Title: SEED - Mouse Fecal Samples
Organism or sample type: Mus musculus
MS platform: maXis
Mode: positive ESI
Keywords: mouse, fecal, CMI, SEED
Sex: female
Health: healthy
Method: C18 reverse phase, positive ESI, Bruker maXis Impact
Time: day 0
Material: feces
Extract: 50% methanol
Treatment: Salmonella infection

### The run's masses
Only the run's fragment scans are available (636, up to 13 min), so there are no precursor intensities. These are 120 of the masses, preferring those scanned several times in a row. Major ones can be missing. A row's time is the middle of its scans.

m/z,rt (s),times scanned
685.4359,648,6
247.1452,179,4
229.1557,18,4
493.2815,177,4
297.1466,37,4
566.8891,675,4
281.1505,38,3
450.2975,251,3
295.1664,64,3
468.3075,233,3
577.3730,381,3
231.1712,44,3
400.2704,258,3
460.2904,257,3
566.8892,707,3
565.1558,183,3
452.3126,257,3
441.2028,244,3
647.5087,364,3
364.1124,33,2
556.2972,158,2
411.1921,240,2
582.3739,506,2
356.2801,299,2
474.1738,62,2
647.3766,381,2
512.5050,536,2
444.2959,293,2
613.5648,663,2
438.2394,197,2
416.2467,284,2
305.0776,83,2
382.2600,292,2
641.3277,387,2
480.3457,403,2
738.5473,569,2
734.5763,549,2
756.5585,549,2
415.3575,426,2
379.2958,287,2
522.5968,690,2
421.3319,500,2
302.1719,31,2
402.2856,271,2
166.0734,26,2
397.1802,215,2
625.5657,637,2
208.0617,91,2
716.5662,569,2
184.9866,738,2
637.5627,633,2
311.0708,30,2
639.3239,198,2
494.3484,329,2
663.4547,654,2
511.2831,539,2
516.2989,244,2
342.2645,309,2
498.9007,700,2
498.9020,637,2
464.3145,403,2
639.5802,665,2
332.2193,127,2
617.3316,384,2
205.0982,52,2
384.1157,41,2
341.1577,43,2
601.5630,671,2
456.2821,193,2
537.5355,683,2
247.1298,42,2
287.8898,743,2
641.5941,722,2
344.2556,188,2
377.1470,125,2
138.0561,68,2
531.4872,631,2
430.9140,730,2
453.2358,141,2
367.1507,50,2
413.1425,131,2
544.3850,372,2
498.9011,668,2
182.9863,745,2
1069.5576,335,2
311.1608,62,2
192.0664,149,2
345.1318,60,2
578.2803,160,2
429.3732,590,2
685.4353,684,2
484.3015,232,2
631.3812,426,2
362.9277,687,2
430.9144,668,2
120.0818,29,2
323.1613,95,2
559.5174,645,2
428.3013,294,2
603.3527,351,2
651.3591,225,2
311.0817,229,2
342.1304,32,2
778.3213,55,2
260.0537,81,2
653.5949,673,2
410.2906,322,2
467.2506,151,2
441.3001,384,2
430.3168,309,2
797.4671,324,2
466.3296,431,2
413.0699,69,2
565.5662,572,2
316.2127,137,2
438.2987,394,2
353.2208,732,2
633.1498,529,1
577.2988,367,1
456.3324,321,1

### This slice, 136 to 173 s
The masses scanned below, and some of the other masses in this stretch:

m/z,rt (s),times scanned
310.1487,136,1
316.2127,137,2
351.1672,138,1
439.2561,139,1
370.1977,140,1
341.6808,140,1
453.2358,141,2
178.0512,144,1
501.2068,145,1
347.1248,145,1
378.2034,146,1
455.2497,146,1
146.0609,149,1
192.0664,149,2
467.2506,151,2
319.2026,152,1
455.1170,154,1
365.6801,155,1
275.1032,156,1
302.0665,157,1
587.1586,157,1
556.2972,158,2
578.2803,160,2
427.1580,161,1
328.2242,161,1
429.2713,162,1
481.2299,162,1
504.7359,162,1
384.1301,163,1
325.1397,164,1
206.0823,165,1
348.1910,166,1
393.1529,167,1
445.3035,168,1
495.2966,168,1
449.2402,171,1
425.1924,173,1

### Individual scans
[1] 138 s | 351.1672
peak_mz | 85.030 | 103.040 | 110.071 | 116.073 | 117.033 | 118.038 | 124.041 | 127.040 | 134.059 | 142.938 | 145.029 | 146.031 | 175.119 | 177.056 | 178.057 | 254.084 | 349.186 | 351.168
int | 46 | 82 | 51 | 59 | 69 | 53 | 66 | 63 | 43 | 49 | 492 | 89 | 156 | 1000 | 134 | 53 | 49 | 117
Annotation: Likely formula C16H22N4O5 ([M+H]+, ion C16H23N4O5+). Likely class: Carboxylic acids and derivatives.
Annotated peaks: m/z 351.168 C16H23N4O5+ (precursor); m/z 254.084 C15H12NO3+; m/z 177.056 C10H9O3+ (loss of C6H14N4O2); m/z 175.119 C6H15N4O2+ (loss of C10H8O3); m/z 145.029 C9H5O2+; m/z 127.040 C6H7O3+; m/z 124.041 C6H6NO2+; m/z 103.040 C4H7O3+; m/z 85.030 C4H5O2+
Chance of each structure for C16H22N4O5 [M+H]+: COc1cc(C=CC(=O)NC(CCCNC(=N)N)C(=O)O)ccc1O (in silico) 0.20; COc1ccc(C=CC(=O)NC(CCCN=C(N)N)C(=O)O)cc1O 0.06; not listed 0.74

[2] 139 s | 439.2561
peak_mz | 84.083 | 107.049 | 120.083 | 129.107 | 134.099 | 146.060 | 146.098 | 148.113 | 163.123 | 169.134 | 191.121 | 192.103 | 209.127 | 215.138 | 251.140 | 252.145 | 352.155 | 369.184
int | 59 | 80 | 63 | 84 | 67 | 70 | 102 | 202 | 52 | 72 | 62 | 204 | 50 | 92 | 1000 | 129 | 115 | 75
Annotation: Fragments with one fitting formula: 148.113 C10H14N+, 146.098 C10H12N+, 120.083 C8H10N+.

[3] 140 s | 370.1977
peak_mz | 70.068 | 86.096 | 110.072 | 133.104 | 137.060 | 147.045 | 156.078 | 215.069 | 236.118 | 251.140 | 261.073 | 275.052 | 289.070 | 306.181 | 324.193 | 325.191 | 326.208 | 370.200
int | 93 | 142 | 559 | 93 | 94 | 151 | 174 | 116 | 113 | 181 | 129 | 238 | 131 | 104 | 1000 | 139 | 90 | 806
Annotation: Likely formula C17H27N3O6 ([M+H]+, ion C17H28N3O6+). A better scan would help confirm this.
Annotated peaks: m/z 370.200 C17H28N3O6+ (precursor); m/z 326.208 C16H28N3O4+ (loss of CO2); m/z 324.193 C16H26N3O4+ (loss of CH2O2); m/z 306.181 C16H24N3O3+ (loss of CH2O2 + H2O); m/z 251.140 C13H19N2O3+ (loss of C4H9NO3); m/z 236.118 C15H14N3+; m/z 215.069 C8H11N2O5+ (loss of C9H17NO); m/z 156.078 C6H10N3O2+; m/z 147.045 C9H7O2+; m/z 137.060 C8H9O2+; m/z 110.072 C5H8N3+; m/z 86.096 C5H12N+
Chance of each structure for C17H27N3O6 [M+H]+: O=C(O)CCCCCCCCC(O)C(=O)NC(Cc1cnc[nH]1)C(=O)O (in silico) 0.07; O=C(O)CCCCCCCC(O)CC(=O)NC(Cc1cnc[nH]1)C(=O)O (in silico) 0.04; not listed 0.89

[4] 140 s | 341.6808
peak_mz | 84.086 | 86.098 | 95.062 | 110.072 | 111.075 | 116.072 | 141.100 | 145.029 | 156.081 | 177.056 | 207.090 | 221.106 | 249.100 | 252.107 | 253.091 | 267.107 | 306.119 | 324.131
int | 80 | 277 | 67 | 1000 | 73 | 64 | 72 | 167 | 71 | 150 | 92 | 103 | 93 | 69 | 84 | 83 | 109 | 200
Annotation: Fragments with one fitting formula: 116.072 C5H10NO2+, 95.062 C5H7N2+, 86.098 C5H12N+. Commonly read as 86.098 (leucine or isoleucine immonium), though other structures fit.

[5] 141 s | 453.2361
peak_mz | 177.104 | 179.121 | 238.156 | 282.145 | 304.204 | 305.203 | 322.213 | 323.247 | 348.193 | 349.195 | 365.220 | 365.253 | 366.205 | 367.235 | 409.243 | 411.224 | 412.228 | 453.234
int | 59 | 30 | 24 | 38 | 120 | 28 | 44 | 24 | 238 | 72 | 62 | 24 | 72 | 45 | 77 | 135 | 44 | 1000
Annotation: Ion formula probably C21H33N4O7+.
Annotated peaks: m/z 453.234 C21H33N4O7+ (precursor); m/z 411.224 C19H31N4O6+ (loss of C2H2O); m/z 367.235 C18H31N4O4+ (loss of C3H2O3); m/z 366.205 C18H28N3O5+ (loss of C3H5NO2); m/z 365.220 C18H29N4O4+ (loss of C3H4O3); m/z 348.193 C18H26N3O4+ (loss of C3H7NO3); m/z 323.247 C17H31N4O2+ (loss of C4H2O5); m/z 322.213 C17H28N3O3+ (loss of C4H5NO4); m/z 304.204 C17H26N3O2+ (loss of C4H7NO5); m/z 282.145 C13H20N3O4+ (loss of C8H13NO3); m/z 238.156 C12H20N3O2+; m/z 177.104 C10H13N2O+

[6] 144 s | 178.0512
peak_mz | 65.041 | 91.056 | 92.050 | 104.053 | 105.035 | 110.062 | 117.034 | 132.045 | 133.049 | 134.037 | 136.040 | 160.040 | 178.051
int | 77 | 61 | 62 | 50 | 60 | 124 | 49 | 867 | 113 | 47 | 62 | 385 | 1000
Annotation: Likely formula C9H7NO3 ([M+H]+, ion C9H8NO3+). Likely class: Quinolines and derivatives.
Annotated peaks: m/z 178.051 C9H8NO3+ (precursor); m/z 160.040 C9H6NO2+ (loss of H2O); m/z 136.040 C7H6NO2+ (loss of C2H2O); m/z 132.045 C8H6NO+ (loss of CH2O2); m/z 117.034 C8H5O+ (loss of CH3NO2); m/z 105.035 C7H5O+ (loss of C2H3NO2); m/z 92.050 C6H6N+ (loss of C3H2O3); m/z 91.056 C7H7+ (loss of C2HNO3)
Chance of each structure for C9H7NO3 [M+H]+: 4,8-dihydroxy-1H-quinolin-2-one, O=c1cc(O)c2cccc(O)c2[nH]1 0.09; 4,6-dihydroxy-1H-quinolin-2-one, O=c1cc(O)c2cc(O)ccc2[nH]1 0.06; not listed 0.85

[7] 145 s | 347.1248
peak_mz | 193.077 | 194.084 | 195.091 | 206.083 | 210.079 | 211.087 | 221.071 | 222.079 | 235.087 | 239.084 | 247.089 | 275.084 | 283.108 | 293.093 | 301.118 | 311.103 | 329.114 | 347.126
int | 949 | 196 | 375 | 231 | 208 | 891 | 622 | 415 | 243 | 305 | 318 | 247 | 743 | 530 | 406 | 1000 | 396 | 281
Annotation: Likely formula C17H18N2O6 ([M+H]+, ion C17H19N2O6+).
Annotated peaks: m/z 347.126 C17H19N2O6+ (precursor); m/z 329.114 C17H17N2O5+ (loss of H2O); m/z 311.103 C17H15N2O4+ (loss of 2 H2O); m/z 301.118 C16H17N2O4+ (loss of CH2O2); m/z 293.093 C17H13N2O3+ (loss of 3 H2O); m/z 283.108 C16H15N2O3+ (loss of CH2O2 + H2O); m/z 275.084 C17H11N2O2+; m/z 247.089 C16H11N2O+; m/z 239.084 C14H11N2O2+ (loss of C3H8O4); m/z 235.087 C15H11N2O+; m/z 222.079 C11H12NO4+ (loss of C6H7NO2); m/z 221.071 C14H9N2O+; m/z 211.087 C13H11N2O+ (loss of C4H8O5); m/z 210.079 C10H12NO4+ (loss of C7H7NO2); m/z 206.083 C11H12NO3+ (loss of C6H7NO3); m/z 194.084 C10H12NO3+ (loss of C7H7NO3); m/z 193.077 C13H9N2+ (loss of C4H10O6)
Chance of each structure for C17H18N2O6 [M+H]+: O=C(O)c1cc2c([nH]c3ccccc32)c(C(O)CC(O)C(O)CO)n1 (in silico) 0.14; not listed 0.86

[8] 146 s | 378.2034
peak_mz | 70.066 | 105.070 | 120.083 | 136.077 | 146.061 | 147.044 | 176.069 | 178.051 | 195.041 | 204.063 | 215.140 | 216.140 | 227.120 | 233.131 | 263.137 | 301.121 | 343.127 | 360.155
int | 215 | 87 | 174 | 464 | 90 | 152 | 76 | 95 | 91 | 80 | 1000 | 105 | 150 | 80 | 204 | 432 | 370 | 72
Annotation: Tentatively Tyr-Pro-Val, CC(C)C(NC(=O)C1CCCN1C(=O)C(N)Cc1ccc(O)cc1)C(=O)O or a related isomer (C19H27N3O5, [M+H]+).
Annotated peaks: m/z 301.121 C16H17N2O4+; m/z 233.131 C13H17N2O2+ (loss of C6H11NO3); m/z 227.120 C14H15N2O+ (loss of C5H13NO4); m/z 215.140 C10H19N2O3+ (loss of C9H9NO2); m/z 204.063 C6H10N3O5+ (loss of C13H18); m/z 195.041 C8H7N2O4+ (loss of C11H21NO); m/z 178.051 C9H8NO3+; m/z 146.061 C9H8NO+; m/z 136.077 C8H10NO+; m/z 120.083 C8H10N+; m/z 105.070 C8H9+; m/z 70.066 C4H8N+
Chance of each structure for C19H27N3O5 [M+H]+: Tyr-Pro-Val, CC(C)C(NC(=O)C1CCCN1C(=O)C(N)Cc1ccc(O)cc1)C(=O)O 0.43; not listed 0.57

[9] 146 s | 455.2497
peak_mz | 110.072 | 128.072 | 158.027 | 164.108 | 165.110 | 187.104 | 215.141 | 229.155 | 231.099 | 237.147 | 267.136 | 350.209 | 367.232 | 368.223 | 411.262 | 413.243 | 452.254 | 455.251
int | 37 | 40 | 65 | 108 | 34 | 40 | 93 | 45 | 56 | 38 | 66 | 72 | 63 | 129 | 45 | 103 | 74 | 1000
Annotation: Ion formula probably C19H36N4NaO7+. This ion alone may not settle the call.
Annotated peaks: m/z 455.251 C19H36N4NaO7+ (precursor); m/z 411.262 C18H36N4NaO5+ (loss of CO2); m/z 368.223 C18H30N3O5+; m/z 367.232 C16H32N4NaO4+ (loss of C3H4O3); m/z 231.099 C9H15N2O5+; m/z 164.108 C10H14NO+; m/z 128.072 C6H10NO2+; m/z 110.072 C5H8N3+

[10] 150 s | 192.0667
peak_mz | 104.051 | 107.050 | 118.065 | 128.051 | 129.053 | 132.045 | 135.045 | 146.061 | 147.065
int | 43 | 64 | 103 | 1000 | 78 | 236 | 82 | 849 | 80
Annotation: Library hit: (2-oxo-2,3-dihydro-1H-indol-3-yl)acetic acid; C10H9NO3; [M+H]+; O=C(O)CC1C(O)=Nc2ccccc21. Belongs to Indoles and derivatives.
Annotated peaks: m/z 146.061 C9H8NO+ (loss of CH2O2); m/z 132.045 C8H6NO+ (piece *C1C(O)=Nc2ccccc21); m/z 128.051 C9H6N+ (loss of CH2O2 + H2O); m/z 118.065 C8H8N+ (loss of C2H2O3); m/z 104.051 C7H6N+ (loss of C3H4O3)

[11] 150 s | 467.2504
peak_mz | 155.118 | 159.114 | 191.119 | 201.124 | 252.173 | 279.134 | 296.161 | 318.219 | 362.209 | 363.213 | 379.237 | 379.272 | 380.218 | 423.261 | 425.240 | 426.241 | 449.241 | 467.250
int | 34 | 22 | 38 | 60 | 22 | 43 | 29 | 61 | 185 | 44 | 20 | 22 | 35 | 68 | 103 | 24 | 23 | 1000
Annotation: Ion formula probably C22H35N4O7+.
Annotated peaks: m/z 467.250 C22H35N4O7+ (precursor); m/z 449.241 C22H33N4O6+ (loss of H2O); m/z 425.240 C20H33N4O6+ (loss of C2H2O); m/z 423.261 C21H35N4O5+ (loss of CO2); m/z 380.218 C19H30N3O5+ (loss of C3H5NO2); m/z 379.272 C20H35N4O3+ (loss of C2O4); m/z 379.237 C19H31N4O4+ (loss of C3H4O3); m/z 362.209 C19H28N3O4+ (loss of C3H7NO3); m/z 318.219 C18H28N3O2+ (loss of C4H7NO5); m/z 296.161 C14H22N3O4+ (loss of C8H13NO3); m/z 252.173 C13H22N3O2+; m/z 201.124 C9H17N2O3+; m/z 191.119 C11H15N2O+; m/z 159.114 C7H15N2O2+; m/z 155.118 C8H15N2O+
Chance of each structure for C22H34N4O7 [M+H]+: CC(=O)NC(CCCCN=c1ccn(CCCCC(NC(C)=O)C(=O)O)c(C)c1O)C(=O)O 0.23; not listed 0.77

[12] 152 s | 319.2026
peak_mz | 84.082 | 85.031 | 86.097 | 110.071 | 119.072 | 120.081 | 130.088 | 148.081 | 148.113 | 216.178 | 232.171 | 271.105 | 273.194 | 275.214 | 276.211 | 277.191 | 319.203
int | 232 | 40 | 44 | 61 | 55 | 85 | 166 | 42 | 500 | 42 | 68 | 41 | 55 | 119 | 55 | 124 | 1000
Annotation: Likely formula C18H26N2O3 ([M+H]+, ion C18H27N2O3+).
Annotated peaks: m/z 319.203 C18H27N2O3+ (precursor); m/z 277.191 C16H25N2O2+ (loss of C2H2O); m/z 275.214 C17H27N2O+ (loss of CO2); m/z 232.171 C15H22NO+ (loss of C3H5NO2); m/z 148.113 C10H14N+ (loss of C8H13NO3); m/z 130.088 C6H12NO2+ (loss of C12H15NO); m/z 120.081 C8H10N+ (loss of C10H17NO3); m/z 119.072 C5H11O3+; m/z 86.097 C5H12N+; m/z 84.082 C5H10N+

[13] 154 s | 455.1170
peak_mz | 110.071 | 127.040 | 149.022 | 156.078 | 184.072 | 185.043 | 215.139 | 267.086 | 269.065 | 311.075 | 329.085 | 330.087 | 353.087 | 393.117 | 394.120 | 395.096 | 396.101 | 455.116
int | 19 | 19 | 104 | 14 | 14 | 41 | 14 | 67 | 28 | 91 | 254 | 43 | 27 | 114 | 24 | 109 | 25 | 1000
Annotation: Formula C18H24O12, ion [M+Na]+. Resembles Licoagroside B (Cc1occc(=O)c1OC1OC(COC(=O)CC(C)(O)CC(=O)O)C(O)C(O)C1O) but not peak for peak; possibly an isomer. (Lipids and lipid-like molecules / Saccharolipids).
Annotated peaks: m/z 455.116 C18H24NaO12+ (precursor); m/z 395.096 C16H20NaO10+ (loss of C2H4O2); m/z 393.117 C17H22NaO9+ (loss of CH2O3); m/z 329.085 C12H18NaO9+ (loss of C6H6O3); m/z 311.075 C12H16NaO8+ (loss of C6H8O4); m/z 185.043 C6H10NaO5+; m/z 149.022 C6H6NaO3+; m/z 127.040 C6H7O3+

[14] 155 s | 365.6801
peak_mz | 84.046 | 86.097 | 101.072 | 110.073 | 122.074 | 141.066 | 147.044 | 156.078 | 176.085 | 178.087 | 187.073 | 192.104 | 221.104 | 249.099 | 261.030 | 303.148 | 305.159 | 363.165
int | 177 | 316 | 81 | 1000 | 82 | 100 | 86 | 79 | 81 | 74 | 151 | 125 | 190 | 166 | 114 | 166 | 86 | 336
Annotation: Fragments with one fitting formula: 141.066 C6H9N2O2+, 101.072 C4H9N2O+, 86.097 C5H12N+, 84.046 C4H6NO+. Commonly read as 86.097 (leucine or isoleucine immonium), 84.046 (glutamate or glutamine fragment), though other structures fit.

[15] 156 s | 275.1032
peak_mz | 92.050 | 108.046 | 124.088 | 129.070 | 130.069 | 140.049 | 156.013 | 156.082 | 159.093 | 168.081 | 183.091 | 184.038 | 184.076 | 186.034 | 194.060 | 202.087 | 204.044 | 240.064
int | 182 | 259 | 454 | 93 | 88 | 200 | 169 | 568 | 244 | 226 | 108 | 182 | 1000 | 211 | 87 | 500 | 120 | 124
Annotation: Candidate ion formulas, none certain: C14H15N2O4+ 0.70. The first would be C14H14N2O4 as [M+H]+. Under C14H15N2O4+: peaks explained: 202.087 C12H12NO2+, 184.076 C12H10NO+, 183.091 C12H11N2+, 168.081 C12H10N+, 159.093 C10H11N2+, 156.082 C11H10N+, 129.070 C10H9+, 108.046 C6H6NO+, 92.050 C6H6N+.

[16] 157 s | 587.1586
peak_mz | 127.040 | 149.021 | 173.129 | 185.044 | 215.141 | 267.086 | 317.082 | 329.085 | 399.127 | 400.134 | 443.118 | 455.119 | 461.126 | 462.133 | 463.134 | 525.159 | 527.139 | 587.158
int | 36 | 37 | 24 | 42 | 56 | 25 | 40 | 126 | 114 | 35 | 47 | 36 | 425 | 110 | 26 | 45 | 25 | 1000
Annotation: Tentatively Cc1occc(=O)c1OC1OC(COC(=O)CC(C)(O)CC(=O)O)C(O)C(O)C1OC1OCC(O)(CO)C1O or a related isomer (C23H32O16, [M+Na]+). Likely class: Saccharolipids.
Annotated peaks: m/z 587.158 C23H32NaO16+ (precursor); m/z 527.139 C21H28NaO14+ (loss of C2H4O2); m/z 525.159 C22H30NaO13+ (loss of CH2O3); m/z 461.126 C17H26NaO13+ (loss of C6H6O3); m/z 455.119 C18H24NaO12+ (loss of C5H8O4); m/z 399.127 C16H24NaO10+ (loss of C7H8O6); m/z 329.085 C12H18NaO9+; m/z 215.141 C13H20NaO+; m/z 185.044 C6H10NaO5+; m/z 149.021 C6H6NaO3+; m/z 127.040 C6H7O3+

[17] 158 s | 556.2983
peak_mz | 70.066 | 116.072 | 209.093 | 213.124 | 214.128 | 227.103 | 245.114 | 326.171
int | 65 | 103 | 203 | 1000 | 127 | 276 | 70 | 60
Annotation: Likely formula C25H41N5O9 ([M+H]+, ion C25H42N5O9+).
Annotated peaks: m/z 245.114 C10H17N2O5+; m/z 227.103 C10H15N2O4+; m/z 213.124 C10H17N2O3+; m/z 209.093 C10H13N2O3+; m/z 116.072 C5H10NO2+; m/z 70.066 C4H8N+
Chance of each structure for C25H41N5O9 [M+H]+: CC(=O)NC(C(=O)NC(C(=O)NC(C(=O)N1CCCC1C(=O)N1CCCC1C(=O)O)C(C)C)C(C)O)C(C)O (in silico) 0.21; not listed 0.79

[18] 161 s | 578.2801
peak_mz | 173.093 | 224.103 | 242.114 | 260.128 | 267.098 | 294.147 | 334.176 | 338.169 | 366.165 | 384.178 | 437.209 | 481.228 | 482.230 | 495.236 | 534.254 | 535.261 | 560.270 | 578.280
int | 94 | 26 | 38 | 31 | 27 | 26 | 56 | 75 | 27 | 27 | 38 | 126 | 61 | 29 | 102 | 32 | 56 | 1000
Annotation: Comes out with scan 17, and the two masses fit one molecule, C25H41N5O9, as [M+H]+ there and [M+Na]+ here. That would make the ion C25H41N5NaO9+.
Annotated peaks: m/z 578.280 C25H41N5NaO9+ (precursor); m/z 560.270 C25H39N5NaO8+ (loss of H2O); m/z 534.254 C23H37N5NaO8+ (loss of C2H4O); m/z 481.228 C20H34N4NaO8+ (loss of C5H7NO); m/z 173.093 C7H13N2O3+

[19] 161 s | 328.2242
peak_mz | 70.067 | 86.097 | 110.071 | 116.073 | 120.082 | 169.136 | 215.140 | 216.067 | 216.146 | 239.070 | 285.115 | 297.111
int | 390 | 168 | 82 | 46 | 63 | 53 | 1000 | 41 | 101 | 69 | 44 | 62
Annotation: Likely formula C16H29N3O4 ([M+H]+, ion C16H30N3O4+).
Annotated peaks: m/z 215.140 C10H19N2O3+ (loss of C6H11NO); m/z 169.136 C9H17N2O+ (loss of C7H13NO3); m/z 120.082 C8H10N+; m/z 116.073 C5H10NO2+; m/z 110.071 C5H8N3+; m/z 86.097 C5H12N+; m/z 70.067 C4H8N+
Chance of each structure for C16H29N3O4 [M+H]+: Leu-Pro-Val, CC(C)CC(N)C(=O)N1CCCC1C(=O)NC(C(=O)O)C(C)C 0.27; Ile-Pro-Val, CCC(C)C(N)C(=O)N1CCCC1C(=O)NC(C(=O)O)C(C)C 0.23; not listed 0.50

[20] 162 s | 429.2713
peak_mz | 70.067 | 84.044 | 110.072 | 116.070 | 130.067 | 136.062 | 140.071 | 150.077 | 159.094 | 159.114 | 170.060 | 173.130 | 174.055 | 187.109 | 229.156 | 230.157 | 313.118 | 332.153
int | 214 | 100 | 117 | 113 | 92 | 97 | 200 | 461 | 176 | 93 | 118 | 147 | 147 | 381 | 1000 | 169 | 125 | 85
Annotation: Likely formula C20H36N4O6 ([M+H]+, ion C20H37N4O6+). A better scan would help confirm this.
Annotated peaks: m/z 229.156 C11H21N2O3+; m/z 187.109 C8H15N2O3+; m/z 174.055 C10H8NO2+; m/z 173.130 C8H17N2O2+; m/z 170.060 C11H8NO+; m/z 159.114 C7H15N2O2+; m/z 159.094 C10H11N2+; m/z 150.077 C5H12NO4+; m/z 140.071 C7H10NO2+; m/z 136.062 C4H10NO4+; m/z 130.067 C9H8N+; m/z 110.072 C5H8N3+; m/z 84.044 C4H6NO+

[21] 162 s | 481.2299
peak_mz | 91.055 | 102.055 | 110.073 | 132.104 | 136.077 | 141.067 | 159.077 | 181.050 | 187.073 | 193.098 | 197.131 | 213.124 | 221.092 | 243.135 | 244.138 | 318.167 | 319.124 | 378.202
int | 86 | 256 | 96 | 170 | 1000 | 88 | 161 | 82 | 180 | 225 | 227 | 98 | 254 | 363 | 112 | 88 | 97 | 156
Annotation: Fragments with one fitting formula: 102.055 C4H8NO2+, 91.055 C7H7+.

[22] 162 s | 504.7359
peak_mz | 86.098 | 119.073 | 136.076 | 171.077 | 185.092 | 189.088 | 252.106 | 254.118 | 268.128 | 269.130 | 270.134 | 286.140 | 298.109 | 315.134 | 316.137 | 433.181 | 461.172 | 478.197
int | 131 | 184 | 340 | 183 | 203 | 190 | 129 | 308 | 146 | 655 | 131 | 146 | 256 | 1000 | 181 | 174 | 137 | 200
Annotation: Fragments with one fitting formula: 86.098 C5H12N+.

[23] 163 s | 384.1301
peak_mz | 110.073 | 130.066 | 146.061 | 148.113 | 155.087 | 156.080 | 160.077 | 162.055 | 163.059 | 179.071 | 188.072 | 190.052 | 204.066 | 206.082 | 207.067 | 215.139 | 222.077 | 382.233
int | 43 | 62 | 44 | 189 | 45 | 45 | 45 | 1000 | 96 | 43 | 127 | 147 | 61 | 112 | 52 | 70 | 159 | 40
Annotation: Ion formula probably C17H22NO9+.
Annotated peaks: m/z 222.077 C11H12NO4+ (loss of C6H10O5); m/z 207.067 C11H11O4+ (loss of C6H11NO5); m/z 206.082 C11H12NO3+ (loss of C6H10O6); m/z 204.066 C11H10NO3+ (loss of C6H12O6); m/z 190.052 C10H8NO3+ (loss of C7H14O6); m/z 188.072 C11H10NO2+ (loss of C6H12O7); m/z 179.071 C10H11O3+; m/z 162.055 C9H8NO2+; m/z 160.077 C10H10NO+; m/z 155.087 C12H11+; m/z 148.113 C10H14N+; m/z 146.061 C9H8NO+; m/z 130.066 C9H8N+

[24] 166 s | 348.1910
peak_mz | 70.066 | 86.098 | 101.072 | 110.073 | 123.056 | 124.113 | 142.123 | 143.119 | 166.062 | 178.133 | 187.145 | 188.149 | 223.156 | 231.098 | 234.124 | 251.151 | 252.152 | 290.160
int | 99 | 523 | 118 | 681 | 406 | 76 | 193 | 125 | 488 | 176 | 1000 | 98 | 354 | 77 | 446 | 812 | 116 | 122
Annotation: Fragments with one fitting formula: 124.113 C8H14N+, 101.072 C4H9N2O+, 86.098 C5H12N+, 70.066 C4H8N+. Commonly read as 86.098 (leucine or isoleucine immonium), though other structures fit.

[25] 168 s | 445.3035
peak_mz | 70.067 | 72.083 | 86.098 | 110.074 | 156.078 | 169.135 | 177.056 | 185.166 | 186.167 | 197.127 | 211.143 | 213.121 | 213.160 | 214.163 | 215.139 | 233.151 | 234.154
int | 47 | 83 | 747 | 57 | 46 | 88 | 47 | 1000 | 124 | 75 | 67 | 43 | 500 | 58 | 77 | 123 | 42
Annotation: Likely formula C21H40N4O6 ([M+H]+, ion C21H41N4O6+).
Annotated peaks: m/z 233.151 C10H21N2O4+; m/z 215.139 C10H19N2O3+; m/z 213.160 C11H21N2O2+; m/z 213.121 C5H17N4O5+; m/z 211.143 C6H19N4O4+; m/z 185.166 C10H21N2O+; m/z 177.056 C10H9O3+; m/z 169.135 C9H17N2O+; m/z 156.078 C6H10N3O2+; m/z 86.098 C5H12N+; m/z 70.067 C4H8N+

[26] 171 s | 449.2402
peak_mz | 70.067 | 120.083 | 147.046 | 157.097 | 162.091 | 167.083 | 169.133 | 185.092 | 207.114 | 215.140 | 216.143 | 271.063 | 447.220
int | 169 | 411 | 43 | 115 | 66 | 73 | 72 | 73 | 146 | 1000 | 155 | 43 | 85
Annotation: Likely formula C22H32N4O6 ([M+H]+, ion C22H33N4O6+). Likely class: Polypeptides.
Annotated peaks: m/z 215.140 C10H19N2O3+; m/z 207.114 C11H15N2O2+; m/z 185.092 C8H13N2O3+; m/z 169.133 C9H17N2O+; m/z 167.083 C8H11N2O2+; m/z 157.097 C7H13N2O2+; m/z 147.046 C9H7O2+; m/z 120.083 C8H10N+; m/z 70.067 C4H8N+
Chance of each structure for C22H32N4O6 [M+H]+: CC(C)C(NC(=O)C1CCCN1C(=O)C(CO)NC(=O)C(N)Cc1ccccc1)C(=O)O (in silico) 0.20; not listed 0.80

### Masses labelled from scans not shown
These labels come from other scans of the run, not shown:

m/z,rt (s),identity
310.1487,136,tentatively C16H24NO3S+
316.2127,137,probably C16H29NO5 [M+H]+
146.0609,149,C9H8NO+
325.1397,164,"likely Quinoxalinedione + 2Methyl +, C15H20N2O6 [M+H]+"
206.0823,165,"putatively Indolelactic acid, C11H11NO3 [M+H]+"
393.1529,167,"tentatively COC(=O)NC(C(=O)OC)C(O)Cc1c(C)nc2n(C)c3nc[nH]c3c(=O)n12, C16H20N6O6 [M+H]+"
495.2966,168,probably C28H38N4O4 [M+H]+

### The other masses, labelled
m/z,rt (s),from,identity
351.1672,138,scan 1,probably C16H22N4O5 [M+H]+
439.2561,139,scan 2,unknown
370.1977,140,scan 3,probably C17H27N3O6 [M+H]+
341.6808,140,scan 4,unknown
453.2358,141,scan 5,tentatively C21H33N4O7+
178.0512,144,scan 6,probably C9H7NO3 [M+H]+
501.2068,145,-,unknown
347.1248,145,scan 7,probably C17H18N2O6 [M+H]+
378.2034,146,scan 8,"tentatively Tyr-Pro-Val or an isomer, C19H27N3O5 [M+H]+"
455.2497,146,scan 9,tentatively C19H36N4NaO7+
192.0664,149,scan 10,"putatively (2-oxo-2,3-dihydro-1H-indol-3-yl)acetic acid, C10H9NO3 [M+H]+"
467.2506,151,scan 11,tentatively C22H35N4O7+
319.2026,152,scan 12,probably C18H26N2O3 [M+H]+
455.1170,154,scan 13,"tentatively Licoagroside B or an isomer, C18H24O12 [M+Na]+"
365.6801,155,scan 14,unknown
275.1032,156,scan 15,unknown
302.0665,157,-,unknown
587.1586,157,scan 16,"tentatively Cc1occc(=O)c1OC1OC(COC(=O)CC(C)(O)CC(=O)O)C(O)C(O)C1OC1OCC(O)(CO)C1O or an isomer, C23H32O16 [M+Na]+"
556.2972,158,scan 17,probably C25H41N5O9 [M+H]+
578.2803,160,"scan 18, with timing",probably [M+Na]+ of the molecule that gives 556.2972 (C25H41N5O9)
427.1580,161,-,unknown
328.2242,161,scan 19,probably C16H29N3O4 [M+H]+
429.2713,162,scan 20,probably C20H36N4O6 [M+H]+
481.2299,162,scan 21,unknown
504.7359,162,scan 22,unknown
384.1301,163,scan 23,tentatively C17H22NO9+
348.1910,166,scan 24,unknown
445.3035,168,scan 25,probably C21H40N4O6 [M+H]+
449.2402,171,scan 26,probably C22H32N4O6 [M+H]+
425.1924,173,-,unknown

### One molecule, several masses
- At 158 s, 2 masses probably come from one molecule, C25H41N5O9: 556.2972 [M+H]+ and 578.2803 [M+Na]+.